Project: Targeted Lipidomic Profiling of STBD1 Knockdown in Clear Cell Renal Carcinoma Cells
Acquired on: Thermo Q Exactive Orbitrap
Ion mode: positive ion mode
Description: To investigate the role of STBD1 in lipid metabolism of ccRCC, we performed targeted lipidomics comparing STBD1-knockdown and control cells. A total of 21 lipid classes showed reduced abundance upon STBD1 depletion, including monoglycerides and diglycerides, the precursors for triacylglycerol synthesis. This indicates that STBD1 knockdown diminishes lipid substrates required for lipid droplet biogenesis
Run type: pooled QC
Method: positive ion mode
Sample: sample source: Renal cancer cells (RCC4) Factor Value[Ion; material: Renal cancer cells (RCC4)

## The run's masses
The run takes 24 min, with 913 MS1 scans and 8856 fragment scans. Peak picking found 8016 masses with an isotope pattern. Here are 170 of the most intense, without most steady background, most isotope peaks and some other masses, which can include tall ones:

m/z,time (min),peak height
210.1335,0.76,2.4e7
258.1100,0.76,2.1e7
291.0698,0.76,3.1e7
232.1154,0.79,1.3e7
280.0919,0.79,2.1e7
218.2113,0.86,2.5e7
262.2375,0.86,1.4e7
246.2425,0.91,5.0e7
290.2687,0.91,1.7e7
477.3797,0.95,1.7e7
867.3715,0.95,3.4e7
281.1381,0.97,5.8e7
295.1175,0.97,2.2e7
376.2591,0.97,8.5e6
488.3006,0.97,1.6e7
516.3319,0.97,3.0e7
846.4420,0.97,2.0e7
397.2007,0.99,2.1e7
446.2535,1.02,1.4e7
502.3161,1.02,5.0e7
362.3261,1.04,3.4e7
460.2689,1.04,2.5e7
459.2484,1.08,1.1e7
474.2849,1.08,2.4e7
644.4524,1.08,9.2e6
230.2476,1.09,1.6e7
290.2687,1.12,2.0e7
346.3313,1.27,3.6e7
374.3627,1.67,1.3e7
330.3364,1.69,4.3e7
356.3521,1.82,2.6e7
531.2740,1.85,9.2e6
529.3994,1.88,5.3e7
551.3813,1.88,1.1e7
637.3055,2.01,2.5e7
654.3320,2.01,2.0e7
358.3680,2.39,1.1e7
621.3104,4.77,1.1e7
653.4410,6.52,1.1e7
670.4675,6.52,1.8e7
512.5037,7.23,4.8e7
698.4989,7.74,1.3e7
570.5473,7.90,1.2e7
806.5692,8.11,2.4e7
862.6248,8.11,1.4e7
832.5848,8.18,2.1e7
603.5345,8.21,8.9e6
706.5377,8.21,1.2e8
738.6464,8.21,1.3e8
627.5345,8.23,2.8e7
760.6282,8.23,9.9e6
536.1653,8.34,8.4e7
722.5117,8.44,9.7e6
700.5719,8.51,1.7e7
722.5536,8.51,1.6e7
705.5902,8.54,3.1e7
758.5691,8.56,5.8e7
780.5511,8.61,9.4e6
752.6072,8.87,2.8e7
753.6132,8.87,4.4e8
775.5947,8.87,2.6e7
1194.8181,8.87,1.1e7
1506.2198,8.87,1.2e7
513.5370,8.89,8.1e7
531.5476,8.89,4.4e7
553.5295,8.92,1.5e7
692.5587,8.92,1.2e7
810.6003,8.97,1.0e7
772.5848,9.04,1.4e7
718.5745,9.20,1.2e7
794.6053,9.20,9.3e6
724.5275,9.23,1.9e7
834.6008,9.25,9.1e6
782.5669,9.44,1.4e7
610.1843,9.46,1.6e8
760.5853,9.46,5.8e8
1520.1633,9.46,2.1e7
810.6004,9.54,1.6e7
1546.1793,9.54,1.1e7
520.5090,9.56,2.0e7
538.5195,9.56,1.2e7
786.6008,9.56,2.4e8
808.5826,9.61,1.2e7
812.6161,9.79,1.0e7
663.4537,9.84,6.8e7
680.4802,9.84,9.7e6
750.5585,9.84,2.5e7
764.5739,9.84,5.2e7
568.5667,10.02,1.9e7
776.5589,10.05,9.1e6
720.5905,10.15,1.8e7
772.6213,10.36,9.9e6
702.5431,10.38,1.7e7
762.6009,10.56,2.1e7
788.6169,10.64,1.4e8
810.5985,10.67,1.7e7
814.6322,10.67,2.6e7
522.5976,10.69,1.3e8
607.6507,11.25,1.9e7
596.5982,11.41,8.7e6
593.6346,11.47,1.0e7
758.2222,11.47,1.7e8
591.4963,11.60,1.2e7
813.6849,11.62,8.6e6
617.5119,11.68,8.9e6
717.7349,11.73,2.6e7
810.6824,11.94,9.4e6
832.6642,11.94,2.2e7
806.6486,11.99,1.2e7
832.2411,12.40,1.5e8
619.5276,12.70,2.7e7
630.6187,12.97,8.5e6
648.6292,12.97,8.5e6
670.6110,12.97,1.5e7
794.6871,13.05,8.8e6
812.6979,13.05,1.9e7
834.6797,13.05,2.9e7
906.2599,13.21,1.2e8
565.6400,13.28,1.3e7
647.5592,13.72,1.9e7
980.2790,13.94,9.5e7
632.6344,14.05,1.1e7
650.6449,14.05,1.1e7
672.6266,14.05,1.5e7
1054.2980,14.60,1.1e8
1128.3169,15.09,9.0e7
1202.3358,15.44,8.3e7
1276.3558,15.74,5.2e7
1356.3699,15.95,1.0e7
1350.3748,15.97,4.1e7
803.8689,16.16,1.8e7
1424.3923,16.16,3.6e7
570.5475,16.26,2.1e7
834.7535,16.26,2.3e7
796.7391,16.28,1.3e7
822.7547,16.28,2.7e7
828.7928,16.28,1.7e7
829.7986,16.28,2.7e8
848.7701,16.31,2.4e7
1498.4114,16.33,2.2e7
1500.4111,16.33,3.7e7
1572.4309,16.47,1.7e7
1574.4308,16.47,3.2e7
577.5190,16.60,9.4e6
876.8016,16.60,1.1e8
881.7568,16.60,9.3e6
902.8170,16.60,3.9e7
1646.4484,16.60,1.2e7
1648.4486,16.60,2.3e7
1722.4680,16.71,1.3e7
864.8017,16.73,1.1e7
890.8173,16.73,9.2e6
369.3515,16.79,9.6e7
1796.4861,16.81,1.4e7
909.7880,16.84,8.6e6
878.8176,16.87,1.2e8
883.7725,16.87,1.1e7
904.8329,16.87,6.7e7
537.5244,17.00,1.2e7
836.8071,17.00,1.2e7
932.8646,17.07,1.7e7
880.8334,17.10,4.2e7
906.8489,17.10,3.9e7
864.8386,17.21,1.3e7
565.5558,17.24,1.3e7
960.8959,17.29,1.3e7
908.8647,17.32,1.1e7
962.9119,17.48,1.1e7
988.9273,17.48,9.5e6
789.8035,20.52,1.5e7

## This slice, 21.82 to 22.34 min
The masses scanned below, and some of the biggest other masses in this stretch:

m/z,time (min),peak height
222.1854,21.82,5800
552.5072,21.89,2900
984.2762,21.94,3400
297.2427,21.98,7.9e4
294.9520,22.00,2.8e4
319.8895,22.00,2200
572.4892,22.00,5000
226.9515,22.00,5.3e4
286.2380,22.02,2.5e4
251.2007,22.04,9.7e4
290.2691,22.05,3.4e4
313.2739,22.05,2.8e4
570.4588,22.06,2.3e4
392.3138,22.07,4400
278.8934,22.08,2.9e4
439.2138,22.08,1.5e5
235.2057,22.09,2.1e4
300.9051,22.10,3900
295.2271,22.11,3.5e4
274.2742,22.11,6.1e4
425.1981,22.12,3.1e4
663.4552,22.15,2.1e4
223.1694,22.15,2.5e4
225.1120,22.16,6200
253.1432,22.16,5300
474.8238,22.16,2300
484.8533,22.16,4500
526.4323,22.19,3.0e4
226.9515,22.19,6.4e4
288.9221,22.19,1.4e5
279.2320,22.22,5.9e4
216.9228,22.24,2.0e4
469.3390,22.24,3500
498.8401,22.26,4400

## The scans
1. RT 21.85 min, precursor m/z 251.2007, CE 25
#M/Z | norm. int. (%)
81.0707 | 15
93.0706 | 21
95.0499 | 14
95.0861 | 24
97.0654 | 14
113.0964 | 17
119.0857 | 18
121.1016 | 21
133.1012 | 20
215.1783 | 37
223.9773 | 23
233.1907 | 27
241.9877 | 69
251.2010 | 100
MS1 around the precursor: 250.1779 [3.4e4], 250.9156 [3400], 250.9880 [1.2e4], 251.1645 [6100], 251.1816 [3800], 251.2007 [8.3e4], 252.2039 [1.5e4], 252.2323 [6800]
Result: Ion formula C16H27O2+; adduct and structure open. Estimated probability 0.91.
Assigned peaks:
- 251.2010 C16H27O2+ precursor
- 233.1907 C16H25O+ (loss of H2O)
- 133.1012 C10H13+
- 121.1016 C9H13+
- 119.0857 C9H11+
- 113.0964 C7H13O+
- 97.0654 C6H9O+
- 95.0861 C7H11+
- 95.0499 C6H7O+
- 93.0706 C7H9+
- 81.0707 C6H9+

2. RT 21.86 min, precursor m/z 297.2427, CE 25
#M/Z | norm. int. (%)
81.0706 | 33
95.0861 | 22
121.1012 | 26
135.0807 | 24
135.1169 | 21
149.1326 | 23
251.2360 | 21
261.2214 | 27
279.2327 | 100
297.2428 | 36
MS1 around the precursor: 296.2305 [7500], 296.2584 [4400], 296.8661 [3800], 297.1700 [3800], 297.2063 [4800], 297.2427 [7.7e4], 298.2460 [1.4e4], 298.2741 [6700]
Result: Ion formula C18H33O3+; adduct and structure open. Estimated probability 1.00.
Assigned peaks:
- 297.2428 C18H33O3+ precursor
- 279.2327 C18H31O2+ (loss of H2O)
- 149.1326 C11H17+
- 135.1169 C10H15+
- 135.0807 C9H11O+
- 121.1012 C9H13+
- 95.0861 C7H11+
- 81.0706 C6H9+

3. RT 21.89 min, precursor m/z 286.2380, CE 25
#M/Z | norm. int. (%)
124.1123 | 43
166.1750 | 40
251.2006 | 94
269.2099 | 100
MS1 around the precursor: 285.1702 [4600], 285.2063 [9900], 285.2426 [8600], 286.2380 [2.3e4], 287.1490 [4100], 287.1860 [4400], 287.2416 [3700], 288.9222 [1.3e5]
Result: Ion formula C16H32NO3+; adduct and structure open.

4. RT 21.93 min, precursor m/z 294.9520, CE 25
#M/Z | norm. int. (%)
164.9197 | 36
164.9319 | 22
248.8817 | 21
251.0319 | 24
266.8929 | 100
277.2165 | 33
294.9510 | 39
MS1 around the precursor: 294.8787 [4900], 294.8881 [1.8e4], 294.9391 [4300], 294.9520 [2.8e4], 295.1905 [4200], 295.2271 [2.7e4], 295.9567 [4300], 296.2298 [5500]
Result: Reads as inorganic or metal-containing ion. Estimated probability 0.80. The spectrum may be mixed.

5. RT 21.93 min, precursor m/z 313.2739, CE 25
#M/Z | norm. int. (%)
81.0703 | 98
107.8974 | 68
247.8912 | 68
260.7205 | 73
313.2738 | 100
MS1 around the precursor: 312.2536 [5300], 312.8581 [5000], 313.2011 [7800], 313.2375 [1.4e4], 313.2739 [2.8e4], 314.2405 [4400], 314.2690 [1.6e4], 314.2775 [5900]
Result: Best ion formula, uncertain: C19H37O3+. Some main peaks are unassigned, so the spectrum may be mixed. The spectrum may be mixed.

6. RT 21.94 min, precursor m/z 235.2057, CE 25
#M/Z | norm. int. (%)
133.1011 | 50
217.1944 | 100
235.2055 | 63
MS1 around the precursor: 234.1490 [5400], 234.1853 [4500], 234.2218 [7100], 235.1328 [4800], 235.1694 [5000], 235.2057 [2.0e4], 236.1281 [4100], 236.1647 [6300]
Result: Ion formula C16H27O+; adduct and structure open. A better scan would help confirm this.

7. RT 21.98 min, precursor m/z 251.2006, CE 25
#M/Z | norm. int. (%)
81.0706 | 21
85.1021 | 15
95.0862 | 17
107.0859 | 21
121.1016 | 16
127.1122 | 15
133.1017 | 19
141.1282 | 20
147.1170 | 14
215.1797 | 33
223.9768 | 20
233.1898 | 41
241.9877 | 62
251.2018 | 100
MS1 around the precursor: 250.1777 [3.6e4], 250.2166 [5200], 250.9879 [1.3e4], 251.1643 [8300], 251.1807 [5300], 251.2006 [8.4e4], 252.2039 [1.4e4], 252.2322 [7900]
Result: Ion formula C16H27O2+; adduct and structure open. Estimated probability 0.91.
Assigned peaks:
- 251.2018 C16H27O2+ precursor
- 215.1797 C16H23+ (loss of 2 H2O)
- 147.1170 C11H15+
- 141.1282 C9H17O+
- 133.1017 C10H13+
- 127.1122 C8H15O+
- 121.1016 C9H13+
- 107.0859 C8H11+
- 95.0862 C7H11+
- 85.1021 C6H13+
- 81.0706 C6H9+

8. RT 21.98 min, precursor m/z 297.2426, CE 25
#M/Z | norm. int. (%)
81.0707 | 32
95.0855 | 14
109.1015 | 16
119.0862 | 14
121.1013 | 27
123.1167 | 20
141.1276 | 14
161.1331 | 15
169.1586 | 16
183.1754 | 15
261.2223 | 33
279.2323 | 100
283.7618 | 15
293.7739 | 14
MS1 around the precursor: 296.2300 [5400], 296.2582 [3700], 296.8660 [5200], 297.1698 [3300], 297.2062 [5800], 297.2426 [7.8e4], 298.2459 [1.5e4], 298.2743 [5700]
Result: Ion formula C18H33O3+; adduct and structure open. Estimated probability 1.00.
Assigned peaks:
- 279.2323 C18H31O2+ (loss of H2O)
- 261.2223 C18H29O+ (loss of 2 H2O)
- 183.1754 C12H23O+
- 169.1586 C11H21O+
- 161.1331 C12H17+
- 141.1276 C9H17O+
- 123.1167 C9H15+
- 121.1013 C9H13+
- 119.0862 C9H11+
- 109.1015 C8H13+
- 95.0855 C7H11+
- 81.0707 C6H9+

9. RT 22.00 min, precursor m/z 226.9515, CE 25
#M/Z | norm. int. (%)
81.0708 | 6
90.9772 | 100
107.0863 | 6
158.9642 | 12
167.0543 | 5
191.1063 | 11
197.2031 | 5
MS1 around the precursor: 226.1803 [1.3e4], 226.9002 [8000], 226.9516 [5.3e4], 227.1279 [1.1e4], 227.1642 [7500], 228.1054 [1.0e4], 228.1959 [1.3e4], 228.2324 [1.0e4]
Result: Reads as salt cluster ion. Estimated probability 0.97.

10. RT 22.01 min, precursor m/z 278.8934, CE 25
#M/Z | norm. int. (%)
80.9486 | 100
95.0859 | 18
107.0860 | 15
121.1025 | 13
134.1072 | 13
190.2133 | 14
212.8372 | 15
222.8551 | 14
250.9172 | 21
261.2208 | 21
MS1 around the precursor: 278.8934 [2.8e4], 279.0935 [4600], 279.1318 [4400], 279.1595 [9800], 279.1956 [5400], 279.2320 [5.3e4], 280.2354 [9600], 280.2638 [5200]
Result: Reads as inorganic or metal-containing ion. A better scan would help confirm this. Estimated probability 0.78. The spectrum may be mixed.

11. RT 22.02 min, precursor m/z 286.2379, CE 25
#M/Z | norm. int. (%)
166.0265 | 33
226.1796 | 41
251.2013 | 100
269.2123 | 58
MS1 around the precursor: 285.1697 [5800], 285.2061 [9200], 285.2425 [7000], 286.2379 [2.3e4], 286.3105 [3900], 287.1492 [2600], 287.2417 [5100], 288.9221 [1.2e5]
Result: Ion formula C16H32NO3+; adduct and structure open. Estimated probability 0.96.
Possible structures for C16H28O3 [M+NH4]+ (probability):
- 3-oxo-2-pentyl-cyclopentanehexanoic acid, CCCCCC1C(=O)CCC1CCCCCC(=O)O, p=22%
- other, p=78%
Assigned peaks:
- 269.2123 C16H29O3+ (loss of NH3)
- 251.2013 C16H27O2+ (loss of H2O + NH3)

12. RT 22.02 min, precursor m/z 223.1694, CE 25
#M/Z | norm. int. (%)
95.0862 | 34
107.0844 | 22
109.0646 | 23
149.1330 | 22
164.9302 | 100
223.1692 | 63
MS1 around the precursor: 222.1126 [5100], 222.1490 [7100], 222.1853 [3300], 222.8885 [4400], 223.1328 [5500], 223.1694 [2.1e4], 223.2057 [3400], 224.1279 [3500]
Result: Ion formula C14H23O2+; adduct and structure open. The spectrum may be mixed.

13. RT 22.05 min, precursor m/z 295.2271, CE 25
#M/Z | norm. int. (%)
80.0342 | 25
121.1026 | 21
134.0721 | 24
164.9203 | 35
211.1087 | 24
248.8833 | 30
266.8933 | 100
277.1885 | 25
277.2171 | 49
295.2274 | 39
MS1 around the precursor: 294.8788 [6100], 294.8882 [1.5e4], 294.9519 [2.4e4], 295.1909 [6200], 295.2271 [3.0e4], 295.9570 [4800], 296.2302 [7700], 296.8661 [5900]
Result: Best ion formula, uncertain: C18H31O3+. A better scan would help confirm this. Some main peaks are unassigned, so the spectrum may be mixed. The spectrum may be mixed.

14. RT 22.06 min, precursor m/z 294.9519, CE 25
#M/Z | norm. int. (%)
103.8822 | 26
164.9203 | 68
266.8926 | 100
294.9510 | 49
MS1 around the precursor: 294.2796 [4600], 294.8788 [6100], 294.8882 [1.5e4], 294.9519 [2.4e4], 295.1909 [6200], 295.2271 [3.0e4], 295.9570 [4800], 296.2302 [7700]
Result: Reads as inorganic or metal-containing ion. A better scan would help confirm this. Estimated probability 0.78. The spectrum may be mixed.

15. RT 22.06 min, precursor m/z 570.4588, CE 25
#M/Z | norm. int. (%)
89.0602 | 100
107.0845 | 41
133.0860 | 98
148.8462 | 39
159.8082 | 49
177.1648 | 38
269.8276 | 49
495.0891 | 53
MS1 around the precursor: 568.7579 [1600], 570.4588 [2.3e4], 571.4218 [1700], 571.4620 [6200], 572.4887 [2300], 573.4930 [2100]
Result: C29H64NO9+; most likely C29H60O9 as [M+NH4]+. No structure assigned. A better scan would help confirm this. Estimated probability 0.81.
Assigned peaks:
- 177.1648 C13H21+
- 133.0860 C6H13O3+
- 89.0602 C4H9O2+

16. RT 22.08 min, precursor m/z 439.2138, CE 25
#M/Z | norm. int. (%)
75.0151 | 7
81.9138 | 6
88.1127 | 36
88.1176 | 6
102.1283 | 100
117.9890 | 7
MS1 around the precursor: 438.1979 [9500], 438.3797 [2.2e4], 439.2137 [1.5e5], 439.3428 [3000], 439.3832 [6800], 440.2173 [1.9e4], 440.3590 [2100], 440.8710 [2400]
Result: Low-mass fragments fit 102.1283 C6H16N+, 88.1127 C5H14N+. No confident formula. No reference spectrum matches.

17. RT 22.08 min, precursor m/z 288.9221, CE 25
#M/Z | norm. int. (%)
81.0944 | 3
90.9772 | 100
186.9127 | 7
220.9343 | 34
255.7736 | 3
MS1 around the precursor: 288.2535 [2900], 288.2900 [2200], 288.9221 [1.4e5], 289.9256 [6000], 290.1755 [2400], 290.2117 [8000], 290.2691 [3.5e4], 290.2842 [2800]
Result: Reads as inorganic or metal-containing ion. Estimated probability 0.65.

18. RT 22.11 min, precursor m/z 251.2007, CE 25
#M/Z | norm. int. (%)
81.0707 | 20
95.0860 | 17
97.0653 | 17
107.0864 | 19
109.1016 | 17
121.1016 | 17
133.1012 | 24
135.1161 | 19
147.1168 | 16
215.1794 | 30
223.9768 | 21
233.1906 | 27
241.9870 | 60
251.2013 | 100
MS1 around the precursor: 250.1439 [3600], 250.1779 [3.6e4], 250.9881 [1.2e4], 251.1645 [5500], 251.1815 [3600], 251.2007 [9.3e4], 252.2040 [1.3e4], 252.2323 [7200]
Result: Ion formula C16H27O2+; adduct and structure open. Estimated probability 0.91.
Assigned peaks:
- 251.2013 C16H27O2+ precursor
- 233.1906 C16H25O+ (loss of H2O)
- 215.1794 C16H23+ (loss of 2 H2O)
- 147.1168 C11H15+
- 133.1012 C10H13+
- 121.1016 C9H13+
- 109.1016 C8H13+
- 107.0864 C8H11+
- 97.0653 C6H9O+
- 95.0860 C7H11+
- 81.0707 C6H9+

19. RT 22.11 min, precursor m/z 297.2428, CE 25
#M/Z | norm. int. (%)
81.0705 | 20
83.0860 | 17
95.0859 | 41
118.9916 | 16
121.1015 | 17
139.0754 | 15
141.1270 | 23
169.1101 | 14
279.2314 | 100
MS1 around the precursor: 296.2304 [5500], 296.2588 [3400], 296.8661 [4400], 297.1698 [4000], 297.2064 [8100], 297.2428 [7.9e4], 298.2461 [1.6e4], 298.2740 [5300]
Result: Ion formula C18H33O3+; adduct and structure open.

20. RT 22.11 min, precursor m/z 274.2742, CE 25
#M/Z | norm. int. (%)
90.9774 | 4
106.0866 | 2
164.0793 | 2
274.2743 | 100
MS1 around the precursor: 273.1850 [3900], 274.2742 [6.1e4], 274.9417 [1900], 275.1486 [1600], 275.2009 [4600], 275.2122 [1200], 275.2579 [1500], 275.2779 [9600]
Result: Best ion formula, uncertain: C16H36NO2+.

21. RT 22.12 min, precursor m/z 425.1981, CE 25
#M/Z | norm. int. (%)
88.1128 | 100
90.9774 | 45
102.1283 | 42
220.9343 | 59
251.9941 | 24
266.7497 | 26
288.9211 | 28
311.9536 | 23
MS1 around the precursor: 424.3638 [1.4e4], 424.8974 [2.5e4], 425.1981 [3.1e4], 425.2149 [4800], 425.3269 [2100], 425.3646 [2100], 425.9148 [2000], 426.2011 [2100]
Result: Low-mass fragments fit 102.1283 C6H16N+, 88.1128 C5H14N+. No confident formula. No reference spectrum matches. The spectrum may be mixed.

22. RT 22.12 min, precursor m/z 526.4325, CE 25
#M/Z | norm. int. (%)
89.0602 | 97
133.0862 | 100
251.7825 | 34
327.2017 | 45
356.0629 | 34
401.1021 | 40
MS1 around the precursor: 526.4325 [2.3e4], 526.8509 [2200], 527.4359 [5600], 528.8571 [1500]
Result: C27H60NO8+; most likely C27H56O8 as [M+NH4]+. No structure assigned. Estimated probability 0.95. Class: Organooxygen compounds.

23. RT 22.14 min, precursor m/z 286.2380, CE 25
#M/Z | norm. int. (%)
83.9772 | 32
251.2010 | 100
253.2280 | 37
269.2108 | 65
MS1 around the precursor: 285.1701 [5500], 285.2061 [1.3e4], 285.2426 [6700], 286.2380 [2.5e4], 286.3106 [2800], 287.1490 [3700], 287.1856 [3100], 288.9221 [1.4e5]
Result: Ion formula C16H32NO3+; adduct and structure open.

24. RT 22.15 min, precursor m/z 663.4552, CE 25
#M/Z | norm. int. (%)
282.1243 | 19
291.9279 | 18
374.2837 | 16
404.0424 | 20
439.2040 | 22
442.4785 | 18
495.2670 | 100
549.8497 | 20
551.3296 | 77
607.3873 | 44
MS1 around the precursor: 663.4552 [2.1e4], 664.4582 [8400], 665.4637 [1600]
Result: Likely Tris(2,4-di-tert-butylphenyl)phosphate, CC(C)(C)c1ccc(OP(=O)(Oc2ccc(C(C)(C)C)cc2C(C)(C)C)Oc2ccc(C(C)(C)C)cc2C(C)(C)C)c(C(C)(C)C)c1 or a close isomer (C42H63O4P, [M+H]+). A better scan would help confirm this. Estimated probability 0.75.
Possible structures for C42H63O4P [M+H]+ (probability):
- Tris(2,4-di-tert-butylphenyl)phosphate, CC(C)(C)c1ccc(OP(=O)(Oc2ccc(C(C)(C)C)cc2C(C)(C)C)Oc2ccc(C(C)(C)C)cc2C(C)(C)C)c(C(C)(C)C)c1, p=38%
- tris(2,5-ditert-butylphenyl) phosphate, CC(C)(C)c1ccc(C(C)(C)C)c(OP(=O)(Oc2cc(C(C)(C)C)ccc2C(C)(C)C)Oc2cc(C(C)(C)C)ccc2C(C)(C)C)c1, p=3%
- other, p=59%
Assigned peaks:
- 551.3296 C34H48O4P+
- 495.2670 C30H40O4P+
- 439.2040 C26H32O4P+

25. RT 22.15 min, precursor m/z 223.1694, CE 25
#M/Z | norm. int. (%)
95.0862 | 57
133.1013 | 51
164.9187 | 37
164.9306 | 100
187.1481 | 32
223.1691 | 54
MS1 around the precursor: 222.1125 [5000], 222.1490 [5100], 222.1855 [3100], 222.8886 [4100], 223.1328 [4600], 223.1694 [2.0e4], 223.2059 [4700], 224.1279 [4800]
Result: Best ion formula, uncertain: C14H23O2+. Estimated probability 0.68. The spectrum may be mixed.
Possible structures for C14H22O2 [M+H]+ (probability):
- CC(C)C1CCC2(C)C3COC2(C)C(=O)C13, p=27%
- CC1(O)CCC2CCC(=O)C3C(C21)C3(C)C, p=10%
- 2,6,6-trimethyl-8-oxatricyclo[5.4.1.01,5]dodecan-9-one, CC1CCC2C(C)(C)C3CC12CCC(=O)O3, p=4%
- other, p=59%
Assigned peaks:
- 223.1691 C14H23O2+ precursor
- 187.1481 C14H19+ (loss of 2 H2O)
- 133.1013 C10H13+ (loss of C4H10O2)
- 95.0862 C7H11+

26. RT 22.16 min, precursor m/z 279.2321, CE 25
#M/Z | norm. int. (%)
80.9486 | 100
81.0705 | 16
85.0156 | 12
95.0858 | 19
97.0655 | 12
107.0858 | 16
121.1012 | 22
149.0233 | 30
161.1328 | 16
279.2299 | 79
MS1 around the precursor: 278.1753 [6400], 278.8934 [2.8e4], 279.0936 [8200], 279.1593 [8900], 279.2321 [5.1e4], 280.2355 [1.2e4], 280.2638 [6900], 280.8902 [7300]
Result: Low-mass fragments fit 161.1328 C12H17+, 121.1012 C9H13+, 107.0858 C8H11+, 97.0655 C6H9O+, 95.0858 C7H11+, 81.0705 C6H9+. No confident formula. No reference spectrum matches. The spectrum may be mixed.

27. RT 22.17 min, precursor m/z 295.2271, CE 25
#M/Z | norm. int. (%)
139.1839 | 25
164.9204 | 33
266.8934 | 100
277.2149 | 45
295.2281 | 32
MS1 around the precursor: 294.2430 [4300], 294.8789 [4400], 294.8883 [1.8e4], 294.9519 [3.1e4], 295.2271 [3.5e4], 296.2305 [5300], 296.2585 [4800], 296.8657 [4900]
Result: Ion formula C18H31O3+; adduct and structure open. A better scan would help confirm this. Some main peaks are unassigned, so the spectrum may be mixed. The spectrum may be mixed.

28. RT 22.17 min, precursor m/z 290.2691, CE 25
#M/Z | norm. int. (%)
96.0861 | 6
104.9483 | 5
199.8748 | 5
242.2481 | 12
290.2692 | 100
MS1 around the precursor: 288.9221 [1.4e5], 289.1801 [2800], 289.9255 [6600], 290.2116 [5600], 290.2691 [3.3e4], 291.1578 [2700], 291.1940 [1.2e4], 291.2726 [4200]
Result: Ion formula C16H36NO3+; adduct and structure open.

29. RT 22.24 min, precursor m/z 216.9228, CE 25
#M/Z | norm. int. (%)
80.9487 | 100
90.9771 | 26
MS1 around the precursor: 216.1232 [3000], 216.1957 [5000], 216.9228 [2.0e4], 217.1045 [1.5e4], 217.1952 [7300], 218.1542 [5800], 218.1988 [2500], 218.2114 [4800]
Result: Likely salt cluster ion: C2H2O4ClNa4+. Estimated probability 0.97. The spectrum may be mixed.

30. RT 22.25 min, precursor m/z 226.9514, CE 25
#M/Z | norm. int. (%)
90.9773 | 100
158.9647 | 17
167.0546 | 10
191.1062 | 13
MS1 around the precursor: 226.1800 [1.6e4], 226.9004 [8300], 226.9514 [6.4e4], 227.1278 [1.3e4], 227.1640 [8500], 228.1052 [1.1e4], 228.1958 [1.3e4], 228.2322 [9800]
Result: Reads as salt cluster ion. Estimated probability 0.97.

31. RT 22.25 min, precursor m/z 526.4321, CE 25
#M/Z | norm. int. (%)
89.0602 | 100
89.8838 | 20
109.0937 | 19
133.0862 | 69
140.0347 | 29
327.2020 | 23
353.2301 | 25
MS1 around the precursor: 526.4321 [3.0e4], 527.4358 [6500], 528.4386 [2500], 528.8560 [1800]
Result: Ion formula C27H60NO8+; adduct and structure open. Estimated probability 0.98.
Assigned peaks:
- 327.2020 C14H31O8+

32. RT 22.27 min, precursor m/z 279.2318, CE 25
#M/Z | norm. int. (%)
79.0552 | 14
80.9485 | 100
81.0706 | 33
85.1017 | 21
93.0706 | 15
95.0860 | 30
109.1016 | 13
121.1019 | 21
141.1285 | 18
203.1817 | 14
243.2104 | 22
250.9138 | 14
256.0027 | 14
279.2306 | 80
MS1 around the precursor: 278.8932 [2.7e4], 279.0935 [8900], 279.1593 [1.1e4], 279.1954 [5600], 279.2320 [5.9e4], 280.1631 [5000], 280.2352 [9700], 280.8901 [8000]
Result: Low-mass fragments fit 141.1285 C9H17O+, 121.1019 C9H13+, 109.1016 C8H13+, 95.0860 C7H11+, 93.0706 C7H9+, 85.1017 C6H13+, 81.0706 C6H9+. No confident formula. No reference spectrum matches. The spectrum may be mixed.

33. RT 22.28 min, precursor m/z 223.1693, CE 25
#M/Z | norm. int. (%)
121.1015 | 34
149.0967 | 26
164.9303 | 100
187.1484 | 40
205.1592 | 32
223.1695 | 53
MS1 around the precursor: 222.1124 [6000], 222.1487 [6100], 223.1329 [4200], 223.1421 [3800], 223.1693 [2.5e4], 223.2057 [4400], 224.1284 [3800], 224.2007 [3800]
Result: Ion formula C14H23O2+; adduct and structure open. Estimated probability 0.97.
Possible structures for C14H22O2 [M+H]+ (probability):
- 5-[(4-propan-2-ylcyclohexen-1-yl)methyl]oxolan-2-one, CC(C)C1CC=C(CC2CCC(=O)O2)CC1, p=24%
- R-cucujolide V, CC1CCCC=CCC=CCCCC(=O)O1, p=5%
- 5-[2-(4-methylcyclohex-3-en-1-yl)propyl]oxolan-2-one, CC1=CCC(C(C)CC2CCC(=O)O2)CC1, p=5%
- other, p=66%
Assigned peaks:
- 223.1695 C14H23O2+ precursor
- 205.1592 C14H21O+ (loss of H2O)
- 187.1484 C14H19+ (loss of 2 H2O)
- 149.0967 C10H13O+ (loss of C4H10O)
- 121.1015 C9H13+

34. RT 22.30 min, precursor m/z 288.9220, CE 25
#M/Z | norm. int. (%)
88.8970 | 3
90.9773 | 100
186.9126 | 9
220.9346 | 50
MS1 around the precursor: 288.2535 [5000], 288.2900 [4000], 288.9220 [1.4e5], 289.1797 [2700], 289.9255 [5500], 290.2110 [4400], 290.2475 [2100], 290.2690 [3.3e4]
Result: Reads as inorganic or metal-containing ion. Estimated probability 0.65.

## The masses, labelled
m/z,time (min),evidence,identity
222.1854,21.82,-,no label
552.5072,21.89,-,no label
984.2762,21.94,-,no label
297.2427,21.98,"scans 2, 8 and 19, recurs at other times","C18H33O3+ (perhaps background, or a peak's tail)"
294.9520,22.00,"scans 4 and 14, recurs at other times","probably an inorganic or metal-containing ion (perhaps background, or a peak's tail)"
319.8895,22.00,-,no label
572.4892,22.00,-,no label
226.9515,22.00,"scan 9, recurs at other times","probably a salt cluster ion (perhaps background, or a peak's tail)"
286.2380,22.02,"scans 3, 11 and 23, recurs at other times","probably C16H32NO3+ (perhaps background, or a peak's tail)"
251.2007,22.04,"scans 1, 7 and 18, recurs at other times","C16H27O2+ (perhaps background, or a peak's tail)"
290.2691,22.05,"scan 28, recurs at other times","probably C16H36NO3+ (perhaps background, or a peak's tail)"
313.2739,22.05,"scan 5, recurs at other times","tentatively C19H37O3+ (the spectrum may be mixed) (perhaps background, or a peak's tail)"
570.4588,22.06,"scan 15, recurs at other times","probably C29H60O9 [M+NH4]+ (perhaps background, or a peak's tail)"
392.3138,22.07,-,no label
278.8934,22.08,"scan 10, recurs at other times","probably an inorganic or metal-containing ion (perhaps background, or a peak's tail)"
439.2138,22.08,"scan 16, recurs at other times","no label (perhaps background, or a peak's tail)"
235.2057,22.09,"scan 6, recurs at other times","probably C16H27O+ (perhaps background, or a peak's tail)"
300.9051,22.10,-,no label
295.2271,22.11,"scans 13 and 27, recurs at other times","tentatively C18H31O3+ (the spectrum may be mixed) (perhaps background, or a peak's tail)"
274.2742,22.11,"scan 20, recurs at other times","tentatively C16H36NO2+ (perhaps background, or a peak's tail)"
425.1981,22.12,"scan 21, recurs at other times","no label (perhaps background, or a peak's tail)"
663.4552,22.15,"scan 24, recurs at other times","likely Tris(2,4-di-tert-butylphenyl)phosphate or an isomer, C42H63O4P [M+H]+, usually a lab contaminant (perhaps background, or a peak's tail)"
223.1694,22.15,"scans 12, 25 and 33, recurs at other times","probably C14H23O2+ (the spectrum may be mixed) (perhaps background, or a peak's tail)"
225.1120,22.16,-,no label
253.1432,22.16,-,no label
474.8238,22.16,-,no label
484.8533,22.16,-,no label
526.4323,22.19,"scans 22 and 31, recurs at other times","probably C27H56O8 [M+NH4]+ (perhaps background, or a peak's tail)"
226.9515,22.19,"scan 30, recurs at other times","probably a salt cluster ion (perhaps background, or a peak's tail)"
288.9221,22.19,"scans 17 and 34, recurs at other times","probably an inorganic or metal-containing ion (perhaps background, or a peak's tail)"
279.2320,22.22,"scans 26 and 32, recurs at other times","no label (perhaps background, or a peak's tail)"
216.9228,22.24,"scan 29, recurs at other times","probably a salt cluster ion (perhaps background, or a peak's tail)"
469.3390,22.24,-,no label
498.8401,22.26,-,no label